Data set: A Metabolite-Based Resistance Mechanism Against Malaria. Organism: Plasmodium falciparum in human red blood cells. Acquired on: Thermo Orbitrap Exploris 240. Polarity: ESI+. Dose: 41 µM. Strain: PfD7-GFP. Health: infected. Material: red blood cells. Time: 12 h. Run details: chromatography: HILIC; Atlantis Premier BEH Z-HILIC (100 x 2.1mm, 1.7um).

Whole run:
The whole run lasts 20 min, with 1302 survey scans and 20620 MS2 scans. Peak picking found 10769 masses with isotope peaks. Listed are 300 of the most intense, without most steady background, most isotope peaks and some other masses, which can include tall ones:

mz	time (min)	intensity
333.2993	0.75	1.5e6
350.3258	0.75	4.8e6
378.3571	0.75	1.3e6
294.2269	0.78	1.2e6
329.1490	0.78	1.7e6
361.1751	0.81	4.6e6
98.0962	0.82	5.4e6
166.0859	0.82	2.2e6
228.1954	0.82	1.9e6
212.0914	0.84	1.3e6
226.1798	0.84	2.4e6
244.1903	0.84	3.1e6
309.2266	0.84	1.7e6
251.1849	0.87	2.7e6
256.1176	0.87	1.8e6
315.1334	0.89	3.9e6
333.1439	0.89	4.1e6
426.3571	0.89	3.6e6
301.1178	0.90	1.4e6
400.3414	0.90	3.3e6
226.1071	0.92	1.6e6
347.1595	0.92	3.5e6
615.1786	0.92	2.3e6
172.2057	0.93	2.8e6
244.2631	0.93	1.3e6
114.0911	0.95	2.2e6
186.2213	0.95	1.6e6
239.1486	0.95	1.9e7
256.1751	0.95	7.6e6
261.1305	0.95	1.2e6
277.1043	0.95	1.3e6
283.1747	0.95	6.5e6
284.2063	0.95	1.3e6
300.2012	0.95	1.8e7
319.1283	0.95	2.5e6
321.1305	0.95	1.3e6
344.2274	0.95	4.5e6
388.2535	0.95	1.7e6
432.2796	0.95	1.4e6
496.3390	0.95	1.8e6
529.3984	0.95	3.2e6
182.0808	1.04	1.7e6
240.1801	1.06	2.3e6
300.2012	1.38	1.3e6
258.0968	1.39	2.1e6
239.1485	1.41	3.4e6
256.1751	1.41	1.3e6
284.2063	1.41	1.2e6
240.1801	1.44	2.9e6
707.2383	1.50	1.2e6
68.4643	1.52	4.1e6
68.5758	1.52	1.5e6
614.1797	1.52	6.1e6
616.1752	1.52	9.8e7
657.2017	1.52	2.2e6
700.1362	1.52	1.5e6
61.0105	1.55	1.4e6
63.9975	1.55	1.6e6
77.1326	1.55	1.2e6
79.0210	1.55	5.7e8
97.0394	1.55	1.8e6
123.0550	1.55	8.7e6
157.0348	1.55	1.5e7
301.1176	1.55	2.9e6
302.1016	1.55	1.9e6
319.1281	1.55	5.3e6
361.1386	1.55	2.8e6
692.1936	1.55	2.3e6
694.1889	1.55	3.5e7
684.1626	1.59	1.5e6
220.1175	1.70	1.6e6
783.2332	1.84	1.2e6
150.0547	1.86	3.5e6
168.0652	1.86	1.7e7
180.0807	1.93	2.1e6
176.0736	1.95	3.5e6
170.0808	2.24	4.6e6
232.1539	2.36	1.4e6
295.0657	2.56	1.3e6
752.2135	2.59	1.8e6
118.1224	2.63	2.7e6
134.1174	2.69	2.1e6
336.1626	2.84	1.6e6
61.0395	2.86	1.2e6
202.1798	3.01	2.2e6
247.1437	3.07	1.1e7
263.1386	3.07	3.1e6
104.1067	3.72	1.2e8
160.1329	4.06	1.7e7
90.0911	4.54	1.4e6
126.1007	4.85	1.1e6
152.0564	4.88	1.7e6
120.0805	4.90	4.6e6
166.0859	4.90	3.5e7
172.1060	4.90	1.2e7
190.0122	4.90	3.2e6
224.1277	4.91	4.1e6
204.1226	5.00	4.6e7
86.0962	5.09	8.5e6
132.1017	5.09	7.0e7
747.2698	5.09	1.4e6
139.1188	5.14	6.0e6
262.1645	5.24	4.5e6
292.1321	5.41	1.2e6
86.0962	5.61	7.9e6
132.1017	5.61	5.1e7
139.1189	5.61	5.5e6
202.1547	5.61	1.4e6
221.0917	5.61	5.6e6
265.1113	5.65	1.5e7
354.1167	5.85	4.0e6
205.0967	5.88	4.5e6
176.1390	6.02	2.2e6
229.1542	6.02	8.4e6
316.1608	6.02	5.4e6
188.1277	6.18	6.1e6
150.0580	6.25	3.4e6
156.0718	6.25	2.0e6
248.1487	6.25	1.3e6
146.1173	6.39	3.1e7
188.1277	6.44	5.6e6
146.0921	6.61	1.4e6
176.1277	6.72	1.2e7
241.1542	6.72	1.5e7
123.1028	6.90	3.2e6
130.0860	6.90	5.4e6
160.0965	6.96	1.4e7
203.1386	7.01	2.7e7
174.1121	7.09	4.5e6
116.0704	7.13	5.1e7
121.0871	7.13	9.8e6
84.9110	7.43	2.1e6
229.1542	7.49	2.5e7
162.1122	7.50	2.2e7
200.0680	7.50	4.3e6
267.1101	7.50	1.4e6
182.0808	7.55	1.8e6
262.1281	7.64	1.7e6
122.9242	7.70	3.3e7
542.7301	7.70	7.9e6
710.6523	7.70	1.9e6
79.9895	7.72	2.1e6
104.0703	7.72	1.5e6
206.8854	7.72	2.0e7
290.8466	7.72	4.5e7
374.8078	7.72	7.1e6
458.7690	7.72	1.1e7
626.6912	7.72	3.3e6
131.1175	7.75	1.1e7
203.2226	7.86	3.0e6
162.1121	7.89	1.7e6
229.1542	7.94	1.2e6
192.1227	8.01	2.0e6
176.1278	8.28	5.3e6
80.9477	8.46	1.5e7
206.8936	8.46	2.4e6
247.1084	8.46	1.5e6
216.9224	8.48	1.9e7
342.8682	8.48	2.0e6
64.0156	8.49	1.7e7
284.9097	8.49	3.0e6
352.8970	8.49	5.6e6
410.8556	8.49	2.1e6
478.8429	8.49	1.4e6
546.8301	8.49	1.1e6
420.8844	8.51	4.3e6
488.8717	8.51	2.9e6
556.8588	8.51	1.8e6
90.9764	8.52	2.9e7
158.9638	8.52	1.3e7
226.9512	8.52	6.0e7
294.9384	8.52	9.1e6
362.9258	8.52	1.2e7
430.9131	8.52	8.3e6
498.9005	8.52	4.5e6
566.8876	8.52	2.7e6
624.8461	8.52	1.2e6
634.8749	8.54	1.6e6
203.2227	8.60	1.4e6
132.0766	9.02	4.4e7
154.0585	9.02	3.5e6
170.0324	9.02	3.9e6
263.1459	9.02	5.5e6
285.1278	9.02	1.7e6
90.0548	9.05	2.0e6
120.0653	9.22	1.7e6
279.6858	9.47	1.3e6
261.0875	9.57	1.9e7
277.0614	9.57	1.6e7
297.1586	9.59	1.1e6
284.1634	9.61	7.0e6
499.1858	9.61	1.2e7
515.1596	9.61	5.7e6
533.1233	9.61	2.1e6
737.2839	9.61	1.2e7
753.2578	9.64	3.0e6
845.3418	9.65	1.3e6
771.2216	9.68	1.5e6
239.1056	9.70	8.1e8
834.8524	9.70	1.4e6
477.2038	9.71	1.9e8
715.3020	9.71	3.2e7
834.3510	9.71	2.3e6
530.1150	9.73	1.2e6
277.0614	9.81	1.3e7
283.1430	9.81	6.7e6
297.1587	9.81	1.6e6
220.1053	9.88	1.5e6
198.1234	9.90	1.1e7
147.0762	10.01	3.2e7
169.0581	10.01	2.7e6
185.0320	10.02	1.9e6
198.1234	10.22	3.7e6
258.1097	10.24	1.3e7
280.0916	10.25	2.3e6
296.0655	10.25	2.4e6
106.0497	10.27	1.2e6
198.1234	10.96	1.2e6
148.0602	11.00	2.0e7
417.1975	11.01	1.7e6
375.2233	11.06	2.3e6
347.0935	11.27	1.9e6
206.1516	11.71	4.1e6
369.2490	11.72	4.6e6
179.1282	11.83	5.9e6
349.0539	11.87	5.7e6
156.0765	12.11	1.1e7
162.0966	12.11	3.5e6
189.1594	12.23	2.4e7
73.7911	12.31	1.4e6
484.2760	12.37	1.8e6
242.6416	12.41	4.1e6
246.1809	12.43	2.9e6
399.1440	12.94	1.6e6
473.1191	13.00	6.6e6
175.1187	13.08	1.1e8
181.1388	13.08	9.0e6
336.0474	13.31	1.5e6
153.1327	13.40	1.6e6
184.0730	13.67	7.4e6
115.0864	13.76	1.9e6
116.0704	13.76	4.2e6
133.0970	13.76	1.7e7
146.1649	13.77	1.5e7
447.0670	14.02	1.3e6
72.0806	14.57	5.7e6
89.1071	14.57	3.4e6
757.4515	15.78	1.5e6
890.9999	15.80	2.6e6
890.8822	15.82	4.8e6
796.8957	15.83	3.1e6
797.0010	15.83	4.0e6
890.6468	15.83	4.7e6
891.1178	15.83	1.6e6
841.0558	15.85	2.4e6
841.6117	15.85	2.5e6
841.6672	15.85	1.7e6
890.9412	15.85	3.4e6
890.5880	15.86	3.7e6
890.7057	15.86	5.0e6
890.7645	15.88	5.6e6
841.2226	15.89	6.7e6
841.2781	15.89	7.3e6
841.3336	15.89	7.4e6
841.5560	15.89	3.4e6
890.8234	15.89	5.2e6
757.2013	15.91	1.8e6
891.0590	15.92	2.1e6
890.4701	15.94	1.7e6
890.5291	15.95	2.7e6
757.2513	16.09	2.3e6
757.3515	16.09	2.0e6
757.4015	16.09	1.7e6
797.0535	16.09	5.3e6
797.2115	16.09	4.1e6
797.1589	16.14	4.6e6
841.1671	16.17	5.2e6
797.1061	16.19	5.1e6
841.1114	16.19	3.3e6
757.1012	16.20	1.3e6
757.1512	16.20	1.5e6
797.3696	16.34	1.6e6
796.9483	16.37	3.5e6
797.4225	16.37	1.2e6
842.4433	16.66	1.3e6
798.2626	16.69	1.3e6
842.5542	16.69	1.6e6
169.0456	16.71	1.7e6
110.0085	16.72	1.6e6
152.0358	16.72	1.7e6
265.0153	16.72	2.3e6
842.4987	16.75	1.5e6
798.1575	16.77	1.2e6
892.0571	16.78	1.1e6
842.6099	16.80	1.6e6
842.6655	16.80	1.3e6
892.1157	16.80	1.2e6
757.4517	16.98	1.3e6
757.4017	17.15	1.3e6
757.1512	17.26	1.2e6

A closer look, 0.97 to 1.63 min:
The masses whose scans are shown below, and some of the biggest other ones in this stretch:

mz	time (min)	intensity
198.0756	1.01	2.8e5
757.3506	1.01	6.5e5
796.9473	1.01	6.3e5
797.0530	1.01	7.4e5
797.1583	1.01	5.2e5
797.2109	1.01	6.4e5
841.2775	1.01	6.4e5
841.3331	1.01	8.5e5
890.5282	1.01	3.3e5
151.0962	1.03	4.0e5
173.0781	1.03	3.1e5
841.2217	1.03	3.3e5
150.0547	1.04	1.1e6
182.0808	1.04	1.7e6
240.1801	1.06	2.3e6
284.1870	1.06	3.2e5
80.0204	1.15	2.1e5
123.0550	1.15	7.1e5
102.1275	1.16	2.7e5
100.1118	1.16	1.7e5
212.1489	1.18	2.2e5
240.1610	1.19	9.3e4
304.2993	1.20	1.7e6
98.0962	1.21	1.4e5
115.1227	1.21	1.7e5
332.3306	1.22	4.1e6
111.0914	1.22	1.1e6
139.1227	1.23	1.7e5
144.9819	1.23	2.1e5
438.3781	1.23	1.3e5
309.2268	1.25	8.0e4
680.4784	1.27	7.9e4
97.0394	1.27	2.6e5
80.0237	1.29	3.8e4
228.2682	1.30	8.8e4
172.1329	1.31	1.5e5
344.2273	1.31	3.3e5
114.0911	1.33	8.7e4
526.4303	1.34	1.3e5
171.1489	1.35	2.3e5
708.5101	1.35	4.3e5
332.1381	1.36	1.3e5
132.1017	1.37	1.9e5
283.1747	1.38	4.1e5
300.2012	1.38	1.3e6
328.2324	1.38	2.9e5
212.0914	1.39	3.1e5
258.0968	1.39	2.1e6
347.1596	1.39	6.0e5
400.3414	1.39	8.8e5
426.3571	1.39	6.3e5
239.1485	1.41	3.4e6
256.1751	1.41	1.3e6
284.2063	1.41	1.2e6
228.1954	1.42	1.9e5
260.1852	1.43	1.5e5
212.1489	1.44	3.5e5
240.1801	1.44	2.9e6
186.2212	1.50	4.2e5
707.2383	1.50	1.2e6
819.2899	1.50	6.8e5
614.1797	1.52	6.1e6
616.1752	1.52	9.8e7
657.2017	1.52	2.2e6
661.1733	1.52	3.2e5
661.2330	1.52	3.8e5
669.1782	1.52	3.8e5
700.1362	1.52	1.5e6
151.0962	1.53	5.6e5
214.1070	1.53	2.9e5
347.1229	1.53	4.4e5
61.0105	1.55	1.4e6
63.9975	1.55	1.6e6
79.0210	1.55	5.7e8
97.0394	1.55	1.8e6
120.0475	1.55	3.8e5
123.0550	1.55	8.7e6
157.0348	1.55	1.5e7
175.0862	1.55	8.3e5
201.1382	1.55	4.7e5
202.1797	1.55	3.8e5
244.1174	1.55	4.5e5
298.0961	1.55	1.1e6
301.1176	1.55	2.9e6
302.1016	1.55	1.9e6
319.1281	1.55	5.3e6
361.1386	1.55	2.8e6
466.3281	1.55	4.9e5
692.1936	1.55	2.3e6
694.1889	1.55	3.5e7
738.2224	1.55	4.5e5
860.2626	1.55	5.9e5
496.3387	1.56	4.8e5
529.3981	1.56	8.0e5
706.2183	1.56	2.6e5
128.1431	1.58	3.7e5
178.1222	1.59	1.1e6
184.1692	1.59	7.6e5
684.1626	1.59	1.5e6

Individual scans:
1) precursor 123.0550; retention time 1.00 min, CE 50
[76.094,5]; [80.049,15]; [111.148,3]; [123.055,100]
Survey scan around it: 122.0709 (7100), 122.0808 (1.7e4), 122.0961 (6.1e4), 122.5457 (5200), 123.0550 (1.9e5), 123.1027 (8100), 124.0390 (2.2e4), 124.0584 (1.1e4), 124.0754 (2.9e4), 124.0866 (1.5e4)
Likely formula C6H6N2O ([M+H]+, ion C6H7N2O+).
Chance of each structure for C6H6N2O [M+H]+:
  0.43 Nicotinamide, NC(=O)c1cccnc1
  0.07 Isonicotinamide, NC(=O)c1ccncc1
  0.03 4H-pyrrolo[1,2-e][1,2,5]oxadiazine, C1=NOc2cccn2C1
  0.47 other
Assigned peaks:
  123.055 = C6H7N2O+ (precursor)
  80.049 = C5H6N+ (HNCO lost)

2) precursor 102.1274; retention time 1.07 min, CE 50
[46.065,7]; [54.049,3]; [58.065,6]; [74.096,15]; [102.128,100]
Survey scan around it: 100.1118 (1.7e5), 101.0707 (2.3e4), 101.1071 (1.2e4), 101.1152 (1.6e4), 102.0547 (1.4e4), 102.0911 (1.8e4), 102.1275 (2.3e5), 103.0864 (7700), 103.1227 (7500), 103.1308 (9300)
[M+H]+ of C6H15N; a weak lead is Triethylamine, CCN(CC)CC or something close to it. Class: Organonitrogen compounds.
Chance of each structure for C6H15N [M+H]+:
  0.48 Triethylamine, CCN(CC)CC
  0.52 other
Assigned peaks:
  102.128 = C6H16N+ (precursor)
  74.096 = C4H12N+ (C2H4 lost)
  58.065 = C3H8N+ (C3H8 lost)
  46.065 = C2H8N+ (C4H8 lost)

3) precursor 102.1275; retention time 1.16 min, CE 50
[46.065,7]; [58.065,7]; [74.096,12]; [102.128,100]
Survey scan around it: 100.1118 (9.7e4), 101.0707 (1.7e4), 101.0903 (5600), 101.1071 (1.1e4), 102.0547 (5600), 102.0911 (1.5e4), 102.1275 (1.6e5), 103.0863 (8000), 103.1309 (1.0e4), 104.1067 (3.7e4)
[M+H]+ of C6H15N; a weak lead is Triethylamine, CCN(CC)CC or something close to it. Class: Organonitrogen compounds.
Chance of each structure for C6H15N [M+H]+:
  0.48 Triethylamine, CCN(CC)CC
  0.52 other
Assigned peaks:
  102.128 = C6H16N+ (precursor)
  74.096 = C4H12N+ (C2H4 lost)
  58.065 = C3H8N+ (C3H8 lost)
  46.065 = C2H8N+ (C4H8 lost)

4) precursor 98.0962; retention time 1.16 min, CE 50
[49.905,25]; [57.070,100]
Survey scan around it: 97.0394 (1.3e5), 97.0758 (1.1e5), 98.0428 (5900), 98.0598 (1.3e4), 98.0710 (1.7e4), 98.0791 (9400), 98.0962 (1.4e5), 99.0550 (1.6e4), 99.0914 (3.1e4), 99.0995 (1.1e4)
Composition C6H12N+; not identified further. This scan alone may not settle the call.
Assigned peaks:
  57.070 = C4H9+ (C2H3N lost)

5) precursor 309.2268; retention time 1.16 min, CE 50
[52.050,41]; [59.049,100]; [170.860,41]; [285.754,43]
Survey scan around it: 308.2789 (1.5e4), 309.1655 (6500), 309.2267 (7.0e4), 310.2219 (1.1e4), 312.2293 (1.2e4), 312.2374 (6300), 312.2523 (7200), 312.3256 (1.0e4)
Composition C15H33O6+; not identified further. This scan alone may not settle the call. Some main peaks are unassigned, so the spectrum may be mixed.

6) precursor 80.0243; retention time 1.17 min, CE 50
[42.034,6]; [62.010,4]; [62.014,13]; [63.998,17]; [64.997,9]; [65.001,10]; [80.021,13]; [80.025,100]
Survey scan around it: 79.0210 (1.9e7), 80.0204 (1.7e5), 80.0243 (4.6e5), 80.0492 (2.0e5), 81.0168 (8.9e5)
Composition C2H7OS+; not identified further. What was isolated is the M+1 isotope of that ion.

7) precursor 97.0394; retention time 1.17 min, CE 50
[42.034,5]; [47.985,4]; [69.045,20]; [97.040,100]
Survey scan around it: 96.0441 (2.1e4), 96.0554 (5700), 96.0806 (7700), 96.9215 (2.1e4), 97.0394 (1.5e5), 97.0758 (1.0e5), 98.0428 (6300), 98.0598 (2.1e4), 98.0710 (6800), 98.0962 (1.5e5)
Likely formula C4H4N2O ([M+H]+, ion C4H5N2O+).
Chance of each structure for C4H4N2O [M+H]+:
  0.32 Pyrimidone, Oc1ncccn1
  0.68 other
Assigned peaks:
  97.040 = C4H5N2O+ (precursor)
  69.045 = C3H5N2+ (CO lost)
  42.034 = C2H4N+ (C2HNO lost)

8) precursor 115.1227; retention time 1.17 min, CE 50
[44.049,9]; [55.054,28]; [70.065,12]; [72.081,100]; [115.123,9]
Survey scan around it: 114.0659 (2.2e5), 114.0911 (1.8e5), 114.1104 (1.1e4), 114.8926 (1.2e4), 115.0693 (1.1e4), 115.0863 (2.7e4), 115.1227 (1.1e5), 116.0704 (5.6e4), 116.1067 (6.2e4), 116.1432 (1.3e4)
Likely formula C6H14N2 ([M+H]+, ion C6H15N2+).
Chance of each structure for C6H14N2 [M+H]+:
  0.05 2,4,5-trimethylimidazolidine, CC1NC(C)C(C)N1
  0.04 2-methyl-1,3-diazepane, CC1NCCCCN1
  0.04 N'-ethenylbutane-1,4-diamine, C=CNCCCCN
  0.03 2-(aziridin-1-yl)-2-methylpropan-1-amine, CC(C)(CN)N1CC1
  0.84 other
Assigned peaks:
  115.123 = C6H15N2+ (precursor)
  72.081 = C4H10N+ (C2H5N lost)
  70.065 = C4H8N+ (C2H7N lost)
  55.054 = C4H7+ (C2H8N2 lost)
  44.049 = C2H6N+ (C4H9N lost)

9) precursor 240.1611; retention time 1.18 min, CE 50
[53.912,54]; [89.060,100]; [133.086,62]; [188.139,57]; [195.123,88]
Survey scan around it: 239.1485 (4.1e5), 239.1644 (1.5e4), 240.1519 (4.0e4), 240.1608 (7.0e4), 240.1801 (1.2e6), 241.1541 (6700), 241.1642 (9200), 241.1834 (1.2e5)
Best ion formula, uncertain: C10H24NO5+. What was isolated is the M+2 isotope of that ion. The spectrum may be mixed.

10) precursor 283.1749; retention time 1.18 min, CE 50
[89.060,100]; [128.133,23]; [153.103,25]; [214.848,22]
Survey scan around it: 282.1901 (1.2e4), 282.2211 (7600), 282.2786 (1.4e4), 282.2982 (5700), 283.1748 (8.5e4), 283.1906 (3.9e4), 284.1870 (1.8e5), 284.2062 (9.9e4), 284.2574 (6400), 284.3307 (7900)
Best ion formula, uncertain: C12H27O7+.
Chance of each structure for C12H26O7 [M+H]+:
  0.43 Hexaethylene glycol, OCCOCCOCCOCCOCCOCCO
  0.57 other
Assigned peaks:
  89.060 = C4H9O2+

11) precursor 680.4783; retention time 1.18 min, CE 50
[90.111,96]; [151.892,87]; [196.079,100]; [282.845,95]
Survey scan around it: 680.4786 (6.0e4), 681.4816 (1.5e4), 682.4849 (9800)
Best ion formula, uncertain: C42H67NO4P+. Another ion of the same compound would help confirm this. Some main peaks are unassigned, so the spectrum may be mixed.

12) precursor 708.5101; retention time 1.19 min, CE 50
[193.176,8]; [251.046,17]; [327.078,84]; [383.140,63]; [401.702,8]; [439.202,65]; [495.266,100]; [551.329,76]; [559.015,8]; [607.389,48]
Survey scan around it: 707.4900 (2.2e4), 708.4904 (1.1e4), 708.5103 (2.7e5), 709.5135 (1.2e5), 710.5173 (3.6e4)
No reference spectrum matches. Candidate ion formulas, none certain: C44H71NO4P+, score 0.42.

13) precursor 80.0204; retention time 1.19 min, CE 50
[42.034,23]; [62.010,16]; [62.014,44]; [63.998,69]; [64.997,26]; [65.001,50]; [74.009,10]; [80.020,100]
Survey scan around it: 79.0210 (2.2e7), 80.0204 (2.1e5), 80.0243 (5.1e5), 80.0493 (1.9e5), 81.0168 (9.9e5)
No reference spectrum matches. No confident formula. The spectrum may be mixed.

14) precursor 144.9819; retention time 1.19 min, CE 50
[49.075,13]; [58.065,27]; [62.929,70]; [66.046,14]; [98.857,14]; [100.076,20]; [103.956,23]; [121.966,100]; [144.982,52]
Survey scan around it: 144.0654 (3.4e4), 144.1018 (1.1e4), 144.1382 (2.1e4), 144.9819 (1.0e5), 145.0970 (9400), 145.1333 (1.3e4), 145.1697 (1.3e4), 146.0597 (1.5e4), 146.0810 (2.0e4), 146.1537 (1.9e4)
Likely inorganic or metal-containing ion. This scan alone may not settle the call.

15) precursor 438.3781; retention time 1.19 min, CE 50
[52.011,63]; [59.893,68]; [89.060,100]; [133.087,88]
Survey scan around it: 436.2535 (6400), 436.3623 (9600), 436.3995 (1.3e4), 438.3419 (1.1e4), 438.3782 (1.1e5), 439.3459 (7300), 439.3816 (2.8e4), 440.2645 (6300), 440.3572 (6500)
Likely formula C23H48O6 ([M+NH4]+, ion C23H52NO6+). Class: Organooxygen compounds. This scan alone may not settle the call.
Chance of each structure for C23H48O6 [M+NH4]+:
  0.25 2-[2-[2-[2-(2-tridecoxyethoxy)ethoxy]ethoxy]ethoxy]ethanol, CCCCCCCCCCCCCOCCOCCOCCOCCOCCO
  0.75 other

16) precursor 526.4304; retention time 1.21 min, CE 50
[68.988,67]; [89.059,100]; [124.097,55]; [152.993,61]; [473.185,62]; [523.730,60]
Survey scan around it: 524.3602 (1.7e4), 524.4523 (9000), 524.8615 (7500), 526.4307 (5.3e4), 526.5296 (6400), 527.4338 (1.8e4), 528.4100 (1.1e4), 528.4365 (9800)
Best ion formula, uncertain: C27H60NO8+. This scan alone may not settle the call. Some main peaks are unassigned, so the spectrum may be mixed.

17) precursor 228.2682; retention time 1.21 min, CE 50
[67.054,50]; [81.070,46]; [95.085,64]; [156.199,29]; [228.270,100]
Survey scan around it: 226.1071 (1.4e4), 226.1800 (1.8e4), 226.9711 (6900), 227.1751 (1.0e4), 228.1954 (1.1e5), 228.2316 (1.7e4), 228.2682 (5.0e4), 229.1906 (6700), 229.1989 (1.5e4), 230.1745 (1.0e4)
Composition C15H34N+; not identified further. The spectrum may be mixed.

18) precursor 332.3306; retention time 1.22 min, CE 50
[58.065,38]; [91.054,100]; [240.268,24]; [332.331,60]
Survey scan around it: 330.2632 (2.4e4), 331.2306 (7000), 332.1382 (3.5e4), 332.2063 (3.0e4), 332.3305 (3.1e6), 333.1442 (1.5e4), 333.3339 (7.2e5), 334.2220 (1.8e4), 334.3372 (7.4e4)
Benzyl-dimethyl-tetradecylammonium, CCCCCCCCCCCCCC[N+](C)(C)Cc1ccccc1 or a close isomer (C23H42N, [M]+). Class: Benzene and substituted derivatives.
Assigned peaks:
  332.331 = C23H42N+ (precursor)
  240.268 = C16H34N+ (C7H8 lost)
  91.054 = C7H7+
  58.065 = C3H8N+

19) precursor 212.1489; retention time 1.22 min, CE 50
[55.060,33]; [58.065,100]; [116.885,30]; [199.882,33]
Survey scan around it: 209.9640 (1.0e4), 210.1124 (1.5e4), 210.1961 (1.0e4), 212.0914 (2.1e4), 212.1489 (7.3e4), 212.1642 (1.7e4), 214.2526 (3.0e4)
Best ion formula, uncertain: C8H22NO5+.
Assigned peaks:
  58.065 = C3H8N+

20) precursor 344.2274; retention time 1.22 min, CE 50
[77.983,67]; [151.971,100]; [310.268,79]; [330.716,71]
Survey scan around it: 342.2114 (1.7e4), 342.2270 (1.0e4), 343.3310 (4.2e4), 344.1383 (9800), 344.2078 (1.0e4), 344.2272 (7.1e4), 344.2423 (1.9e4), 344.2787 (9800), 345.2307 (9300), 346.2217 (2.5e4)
Best ion formula, uncertain: C14H34NO8+. This scan alone may not settle the call. Some main peaks are unassigned, so the spectrum may be mixed.

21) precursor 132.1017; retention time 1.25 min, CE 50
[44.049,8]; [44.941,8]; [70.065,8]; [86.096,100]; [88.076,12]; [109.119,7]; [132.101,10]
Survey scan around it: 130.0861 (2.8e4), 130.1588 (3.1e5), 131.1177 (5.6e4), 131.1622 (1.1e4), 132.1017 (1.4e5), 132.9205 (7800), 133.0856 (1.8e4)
Likely formula C6H13NO2 ([M+H]+, ion C6H14NO2+). Class: Carboxylic acids and derivatives.
Chance of each structure for C6H13NO2 [M+H]+:
  0.11 Norleucine, CCCCC(N)C(=O)O
  0.03 Leucine, CC(C)CC(N)C(=O)O
  0.86 other
Assigned peaks:
  132.101 = C6H14NO2+ (precursor)
  88.076 = C4H10NO+ (C2H4O lost)
  86.096 = C5H12N+ (CH2O2 lost)
  70.065 = C4H8N+ (C2H6O2 lost)
  44.049 = C2H6N+ (C4H8O2 lost)

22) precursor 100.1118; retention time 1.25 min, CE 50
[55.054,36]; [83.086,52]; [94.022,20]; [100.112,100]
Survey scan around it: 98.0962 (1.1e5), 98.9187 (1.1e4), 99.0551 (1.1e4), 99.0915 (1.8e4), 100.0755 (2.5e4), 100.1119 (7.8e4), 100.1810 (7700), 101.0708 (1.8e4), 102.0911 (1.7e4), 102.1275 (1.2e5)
Composition C6H14N+; not identified further.
Assigned peaks:
  100.112 = C6H14N+ (precursor)
  83.086 = C6H11+ (NH3 lost)
  55.054 = C4H7+ (C2H7N lost)

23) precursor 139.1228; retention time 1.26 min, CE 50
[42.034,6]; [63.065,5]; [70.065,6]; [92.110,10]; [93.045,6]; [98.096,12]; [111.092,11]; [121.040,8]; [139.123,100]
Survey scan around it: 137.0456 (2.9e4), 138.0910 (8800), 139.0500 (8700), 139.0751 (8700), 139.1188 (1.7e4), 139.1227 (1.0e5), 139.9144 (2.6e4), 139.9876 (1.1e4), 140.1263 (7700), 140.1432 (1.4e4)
Composition C8H15N2+; not identified further.
Assigned peaks:
  139.123 = C8H15N2+ (precursor)
  111.092 = C6H11N2+ (C2H4 lost)
  98.096 = C6H12N+ (C2H3N lost)
  70.065 = C4H8N+ (C4H7N lost)
  42.034 = C2H4N+ (C6H11N lost)

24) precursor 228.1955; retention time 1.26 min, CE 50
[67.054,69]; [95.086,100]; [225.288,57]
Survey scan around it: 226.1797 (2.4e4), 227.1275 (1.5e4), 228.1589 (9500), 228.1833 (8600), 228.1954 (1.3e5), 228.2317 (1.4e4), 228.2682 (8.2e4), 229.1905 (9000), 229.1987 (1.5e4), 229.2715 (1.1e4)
Composition C13H26NO2+; not identified further.
Assigned peaks:
  95.086 = C7H11+
  67.054 = C5H7+

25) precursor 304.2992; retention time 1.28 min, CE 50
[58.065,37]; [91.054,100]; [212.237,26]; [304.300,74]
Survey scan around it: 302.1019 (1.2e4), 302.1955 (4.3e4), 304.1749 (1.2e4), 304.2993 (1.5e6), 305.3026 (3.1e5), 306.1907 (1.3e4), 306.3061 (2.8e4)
Composition C21H38N+; not identified further. Class: Benzene and substituted derivatives.
Assigned peaks:
  304.300 = C21H38N+ (precursor)
  212.237 = C14H30N+ (C7H8 lost)
  91.054 = C7H7+
  58.065 = C3H8N+

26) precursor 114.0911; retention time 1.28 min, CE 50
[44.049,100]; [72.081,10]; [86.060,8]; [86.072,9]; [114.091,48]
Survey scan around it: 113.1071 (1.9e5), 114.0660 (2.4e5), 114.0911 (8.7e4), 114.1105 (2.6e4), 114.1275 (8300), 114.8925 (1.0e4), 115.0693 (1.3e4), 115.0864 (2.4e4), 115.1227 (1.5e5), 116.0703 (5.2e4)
Composition C6H12NO+; not identified further.
Assigned peaks:
  114.091 = C6H12NO+ (precursor)
  86.060 = C4H8NO+ (C2H4 lost)
  72.081 = C4H10N+ (C2H2O lost)
  44.049 = C2H6N+ (C4H6O lost)

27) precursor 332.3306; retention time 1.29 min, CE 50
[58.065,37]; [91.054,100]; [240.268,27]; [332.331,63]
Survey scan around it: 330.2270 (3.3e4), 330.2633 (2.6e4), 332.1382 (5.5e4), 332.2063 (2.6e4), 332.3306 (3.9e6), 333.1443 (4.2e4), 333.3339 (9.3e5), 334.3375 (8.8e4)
Benzyl-dimethyl-tetradecylammonium, CCCCCCCCCCCCCC[N+](C)(C)Cc1ccccc1 or a close isomer (C23H42N, [M]+). Class: Benzene and substituted derivatives.
Assigned peaks:
  332.331 = C23H42N+ (precursor)
  240.268 = C16H34N+ (C7H8 lost)
  91.054 = C7H7+
  58.065 = C3H8N+

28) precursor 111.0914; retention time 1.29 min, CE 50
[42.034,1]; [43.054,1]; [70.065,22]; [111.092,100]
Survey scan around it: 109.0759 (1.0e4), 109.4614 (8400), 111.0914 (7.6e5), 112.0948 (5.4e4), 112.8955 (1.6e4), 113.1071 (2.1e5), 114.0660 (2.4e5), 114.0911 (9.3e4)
Composition C6H11N2+; not identified further.
Assigned peaks:
  111.092 = C6H11N2+ (precursor)
  70.065 = C4H8N+ (C2H3N lost)
  43.054 = C3H7+ (C3H4N2 lost)
  42.034 = C2H4N+ (C4H7N lost)

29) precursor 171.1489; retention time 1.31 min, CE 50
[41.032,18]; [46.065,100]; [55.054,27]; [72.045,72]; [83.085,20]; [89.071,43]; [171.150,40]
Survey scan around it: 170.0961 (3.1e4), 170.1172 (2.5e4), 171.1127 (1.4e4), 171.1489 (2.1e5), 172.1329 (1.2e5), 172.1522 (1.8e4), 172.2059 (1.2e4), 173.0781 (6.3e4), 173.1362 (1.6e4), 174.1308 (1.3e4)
C9H18N2O, seen as [M+H]+; assigned to 3-Cyclohexyl-1,1-dimethylurea, CN(C)C(=O)NC1CCCCC1. Class: Organic carbonic acids and derivatives.
Chance of each structure for C9H18N2O [M+H]+:
  0.92 3-Cyclohexyl-1,1-dimethylurea, CN(C)C(=O)NC1CCCCC1
  0.08 other
Assigned peaks:
  171.150 = C9H19N2O+ (precursor)
  89.071 = C3H9N2O+ (C6H10 lost)
  83.085 = C6H11+ (C3H8N2O lost)
  72.045 = C3H6NO+ (C6H13N lost)
  55.054 = C4H7+
  46.065 = C2H8N+

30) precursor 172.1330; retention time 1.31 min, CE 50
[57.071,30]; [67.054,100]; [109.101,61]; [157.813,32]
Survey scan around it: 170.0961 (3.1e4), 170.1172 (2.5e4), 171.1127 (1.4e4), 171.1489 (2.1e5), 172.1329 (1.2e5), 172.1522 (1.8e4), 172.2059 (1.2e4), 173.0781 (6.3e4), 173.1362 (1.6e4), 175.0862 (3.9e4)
Composition C9H18NO2+; not identified further.
Assigned peaks:
  109.101 = C8H13+ (CH5NO2 lost)
  67.054 = C5H7+
  57.071 = C4H9+

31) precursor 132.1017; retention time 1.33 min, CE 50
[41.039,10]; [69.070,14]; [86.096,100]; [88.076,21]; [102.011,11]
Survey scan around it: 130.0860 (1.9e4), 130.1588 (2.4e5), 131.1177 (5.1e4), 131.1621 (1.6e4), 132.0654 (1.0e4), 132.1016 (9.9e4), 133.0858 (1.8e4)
Likely formula C6H13NO2 ([M+H]+, ion C6H14NO2+).
Assigned peaks:
  88.076 = C4H10NO+ (C2H4O lost)
  86.096 = C5H12N+ (CH2O2 lost)
  69.070 = C5H9+ (CH5NO2 lost)
  41.039 = C3H5+ (C3H9NO2 lost)

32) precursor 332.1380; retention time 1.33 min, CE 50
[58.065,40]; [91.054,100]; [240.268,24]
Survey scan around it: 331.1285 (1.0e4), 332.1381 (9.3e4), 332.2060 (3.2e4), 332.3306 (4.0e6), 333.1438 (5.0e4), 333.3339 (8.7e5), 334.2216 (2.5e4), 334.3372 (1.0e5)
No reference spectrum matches. No confident formula. Small ions: 91.054 C7H7+, 58.065 C3H8N+. The spectrum may be mixed.

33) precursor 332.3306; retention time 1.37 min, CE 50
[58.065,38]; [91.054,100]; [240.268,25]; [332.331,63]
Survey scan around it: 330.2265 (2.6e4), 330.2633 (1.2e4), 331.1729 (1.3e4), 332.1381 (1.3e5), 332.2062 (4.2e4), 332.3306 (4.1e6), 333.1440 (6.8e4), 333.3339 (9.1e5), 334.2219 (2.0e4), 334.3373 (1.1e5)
Benzyl-dimethyl-tetradecylammonium, CCCCCCCCCCCCCC[N+](C)(C)Cc1ccccc1 or a close isomer (C23H42N, [M]+). Class: Benzene and substituted derivatives.
Assigned peaks:
  332.331 = C23H42N+ (precursor)
  240.268 = C16H34N+ (C7H8 lost)
  91.054 = C7H7+
  58.065 = C3H8N+

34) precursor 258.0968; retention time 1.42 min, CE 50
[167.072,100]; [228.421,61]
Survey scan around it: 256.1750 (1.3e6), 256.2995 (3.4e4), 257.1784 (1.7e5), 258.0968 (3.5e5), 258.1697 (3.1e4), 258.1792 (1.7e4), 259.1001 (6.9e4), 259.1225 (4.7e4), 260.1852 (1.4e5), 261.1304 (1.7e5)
Composition C11H16NO6+; not identified further. This scan alone may not settle the call. Some main peaks are unassigned, so the spectrum may be mixed.

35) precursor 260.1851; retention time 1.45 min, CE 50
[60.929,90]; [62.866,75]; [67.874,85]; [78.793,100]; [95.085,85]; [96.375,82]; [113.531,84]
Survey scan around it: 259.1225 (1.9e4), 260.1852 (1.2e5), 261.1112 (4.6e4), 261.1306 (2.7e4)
Composition C13H26NO4+; not identified further. This scan alone may not settle the call. Some main peaks are unassigned, so the spectrum may be mixed.

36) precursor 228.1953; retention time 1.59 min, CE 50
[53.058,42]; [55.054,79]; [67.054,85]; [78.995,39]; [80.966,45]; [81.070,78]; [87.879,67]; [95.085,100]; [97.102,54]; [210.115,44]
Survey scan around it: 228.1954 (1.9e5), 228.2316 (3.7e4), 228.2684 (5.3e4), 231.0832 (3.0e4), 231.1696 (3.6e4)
Composition C13H26NO2+; not identified further.
Assigned peaks:
  97.102 = C7H13+
  95.085 = C7H11+
  81.070 = C6H9+
  67.054 = C5H7+
  55.054 = C4H7+

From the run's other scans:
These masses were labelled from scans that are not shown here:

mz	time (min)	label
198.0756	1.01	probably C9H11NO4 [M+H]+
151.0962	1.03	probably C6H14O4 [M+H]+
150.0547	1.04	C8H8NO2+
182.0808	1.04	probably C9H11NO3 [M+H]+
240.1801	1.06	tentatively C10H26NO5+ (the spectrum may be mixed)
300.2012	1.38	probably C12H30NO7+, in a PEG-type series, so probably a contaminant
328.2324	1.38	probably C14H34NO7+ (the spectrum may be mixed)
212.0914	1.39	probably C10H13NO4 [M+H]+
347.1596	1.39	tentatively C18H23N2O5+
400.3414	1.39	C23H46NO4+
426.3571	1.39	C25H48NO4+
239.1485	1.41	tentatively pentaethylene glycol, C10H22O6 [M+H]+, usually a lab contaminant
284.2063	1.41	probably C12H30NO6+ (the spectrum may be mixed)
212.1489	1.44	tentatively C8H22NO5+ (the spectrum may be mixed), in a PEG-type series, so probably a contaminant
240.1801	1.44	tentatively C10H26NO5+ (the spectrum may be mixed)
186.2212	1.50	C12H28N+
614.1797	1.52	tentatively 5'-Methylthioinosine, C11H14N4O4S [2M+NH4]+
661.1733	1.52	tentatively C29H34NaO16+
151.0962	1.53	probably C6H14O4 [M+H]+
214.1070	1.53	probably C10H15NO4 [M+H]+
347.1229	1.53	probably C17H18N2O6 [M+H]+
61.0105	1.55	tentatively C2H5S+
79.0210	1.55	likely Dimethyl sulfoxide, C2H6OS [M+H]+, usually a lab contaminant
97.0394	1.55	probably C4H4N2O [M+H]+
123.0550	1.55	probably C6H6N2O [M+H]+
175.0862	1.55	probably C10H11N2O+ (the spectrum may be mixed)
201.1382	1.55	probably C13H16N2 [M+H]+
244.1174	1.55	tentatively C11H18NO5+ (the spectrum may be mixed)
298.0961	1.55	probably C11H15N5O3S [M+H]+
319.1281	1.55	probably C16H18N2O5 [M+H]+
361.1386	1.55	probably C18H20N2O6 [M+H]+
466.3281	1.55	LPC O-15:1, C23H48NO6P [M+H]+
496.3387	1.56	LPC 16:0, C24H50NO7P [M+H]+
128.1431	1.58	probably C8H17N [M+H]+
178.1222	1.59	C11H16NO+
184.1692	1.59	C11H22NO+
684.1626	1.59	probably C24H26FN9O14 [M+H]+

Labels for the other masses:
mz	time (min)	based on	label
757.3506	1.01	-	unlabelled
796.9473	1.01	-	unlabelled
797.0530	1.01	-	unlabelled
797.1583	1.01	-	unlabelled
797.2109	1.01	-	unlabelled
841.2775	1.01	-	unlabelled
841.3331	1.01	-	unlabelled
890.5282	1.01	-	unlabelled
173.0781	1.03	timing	probably [M+Na]+ of the molecule that gives 151.0962 (C6H14O4)
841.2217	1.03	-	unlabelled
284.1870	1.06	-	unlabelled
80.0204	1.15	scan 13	unlabelled
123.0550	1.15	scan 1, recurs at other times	probably C6H6N2O [M+H]+ (perhaps background, or a peak's tail)
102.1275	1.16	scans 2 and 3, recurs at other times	tentatively Triethylamine or an isomer, C6H15N [M+H]+, usually a lab contaminant (perhaps background, or a peak's tail)
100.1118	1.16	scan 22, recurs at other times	C6H14N+ (perhaps background, or a peak's tail)
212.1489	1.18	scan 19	tentatively C8H22NO5+
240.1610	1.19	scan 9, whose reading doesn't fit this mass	unlabelled
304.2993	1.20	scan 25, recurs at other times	C21H38N+ (perhaps background, or a peak's tail)
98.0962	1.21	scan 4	probably C6H12N+
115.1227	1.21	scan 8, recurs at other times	probably C6H14N2 [M+H]+ (perhaps background, or a peak's tail)
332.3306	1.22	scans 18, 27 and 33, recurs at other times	Benzyl-dimethyl-tetradecylammonium or an isomer, C23H42N [M]+, usually a lab contaminant (perhaps background, or a peak's tail)
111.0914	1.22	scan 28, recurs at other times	C6H11N2+ (perhaps background, or a peak's tail)
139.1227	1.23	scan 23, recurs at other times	C8H15N2+ (perhaps background, or a peak's tail)
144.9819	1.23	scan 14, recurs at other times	probably an inorganic or metal-containing ion (perhaps background, or a peak's tail)
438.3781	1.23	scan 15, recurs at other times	probably C23H48O6 [M+NH4]+ (perhaps background, or a peak's tail)
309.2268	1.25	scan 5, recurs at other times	probably C15H33O6+ (the spectrum may be mixed) (perhaps background, or a peak's tail)
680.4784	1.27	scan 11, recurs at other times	tentatively C42H67NO4P+ (the spectrum may be mixed) (perhaps background, or a peak's tail)
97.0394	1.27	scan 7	probably C4H4N2O [M+H]+
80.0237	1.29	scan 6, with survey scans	probably an isotope peak of 79.0199
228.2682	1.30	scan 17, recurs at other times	probably C15H34N+ (the spectrum may be mixed) (perhaps background, or a peak's tail)
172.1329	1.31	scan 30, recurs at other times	C9H18NO2+ (perhaps background, or a peak's tail)
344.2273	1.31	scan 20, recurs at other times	tentatively C14H34NO8+ (the spectrum may be mixed) (perhaps background, or a peak's tail)
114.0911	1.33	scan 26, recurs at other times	C6H12NO+ (perhaps background, or a peak's tail)
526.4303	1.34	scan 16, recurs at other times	tentatively C27H60NO8+ (the spectrum may be mixed) (perhaps background, or a peak's tail)
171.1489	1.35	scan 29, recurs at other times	3-Cyclohexyl-1,1-dimethylurea, C9H18N2O [M+H]+ (perhaps background, or a peak's tail)
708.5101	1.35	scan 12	unlabelled
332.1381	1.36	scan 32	unlabelled
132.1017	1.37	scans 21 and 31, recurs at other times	probably C6H13NO2 [M+H]+ (perhaps background, or a peak's tail)
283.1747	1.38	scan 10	tentatively C12H27O7+
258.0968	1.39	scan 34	probably C11H16NO6+ (the spectrum may be mixed)
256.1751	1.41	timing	probably [M+NH4]+ of the molecule that gives 239.1485 (tentatively pentaethylene glycol), usually a lab contaminant
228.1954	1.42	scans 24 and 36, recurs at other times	C13H26NO2+ (perhaps background, or a peak's tail)
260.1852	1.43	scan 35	probably C13H26NO4+ (the spectrum may be mixed)
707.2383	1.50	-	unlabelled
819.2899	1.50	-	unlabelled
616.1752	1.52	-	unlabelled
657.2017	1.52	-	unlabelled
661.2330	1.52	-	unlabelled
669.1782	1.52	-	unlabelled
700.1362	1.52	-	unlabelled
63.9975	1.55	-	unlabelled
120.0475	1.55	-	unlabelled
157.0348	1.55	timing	probably [2M+H]+ of the molecule that gives 79.0210 (likely Dimethyl sulfoxide), usually a lab contaminant
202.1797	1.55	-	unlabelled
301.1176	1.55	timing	probably [M+H-H2O]+ of the molecule that gives 319.1281 (C16H18N2O5)
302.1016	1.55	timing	probably [M+H-NH3]+ of the molecule that gives 319.1281 (C16H18N2O5)
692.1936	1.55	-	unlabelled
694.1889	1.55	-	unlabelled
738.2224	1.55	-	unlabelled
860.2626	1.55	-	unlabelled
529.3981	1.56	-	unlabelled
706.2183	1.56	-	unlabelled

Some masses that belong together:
- At 1.03 min, 2 masses probably come from one molecule, C6H14O4: 151.0962 [M+H]+ and 173.0781 [M+Na]+.
- At 1.41 min, 2 masses probably come from one molecule, tentatively pentaethylene glycol (C10H22O6), usually a lab contaminant: 239.1485 [M+H]+ and 256.1751 [M+NH4]+.
- At 1.55 min, 2 masses probably come from one molecule, likely Dimethyl sulfoxide (C2H6OS), usually a lab contaminant: 79.0210 [M+H]+ and 157.0348 [2M+H]+.
- At 1.55 min, 3 masses probably come from one molecule, C16H18N2O5: 319.1281 [M+H]+, 301.1176 [M+H-H2O]+ and 302.1016 [M+H-NH3]+.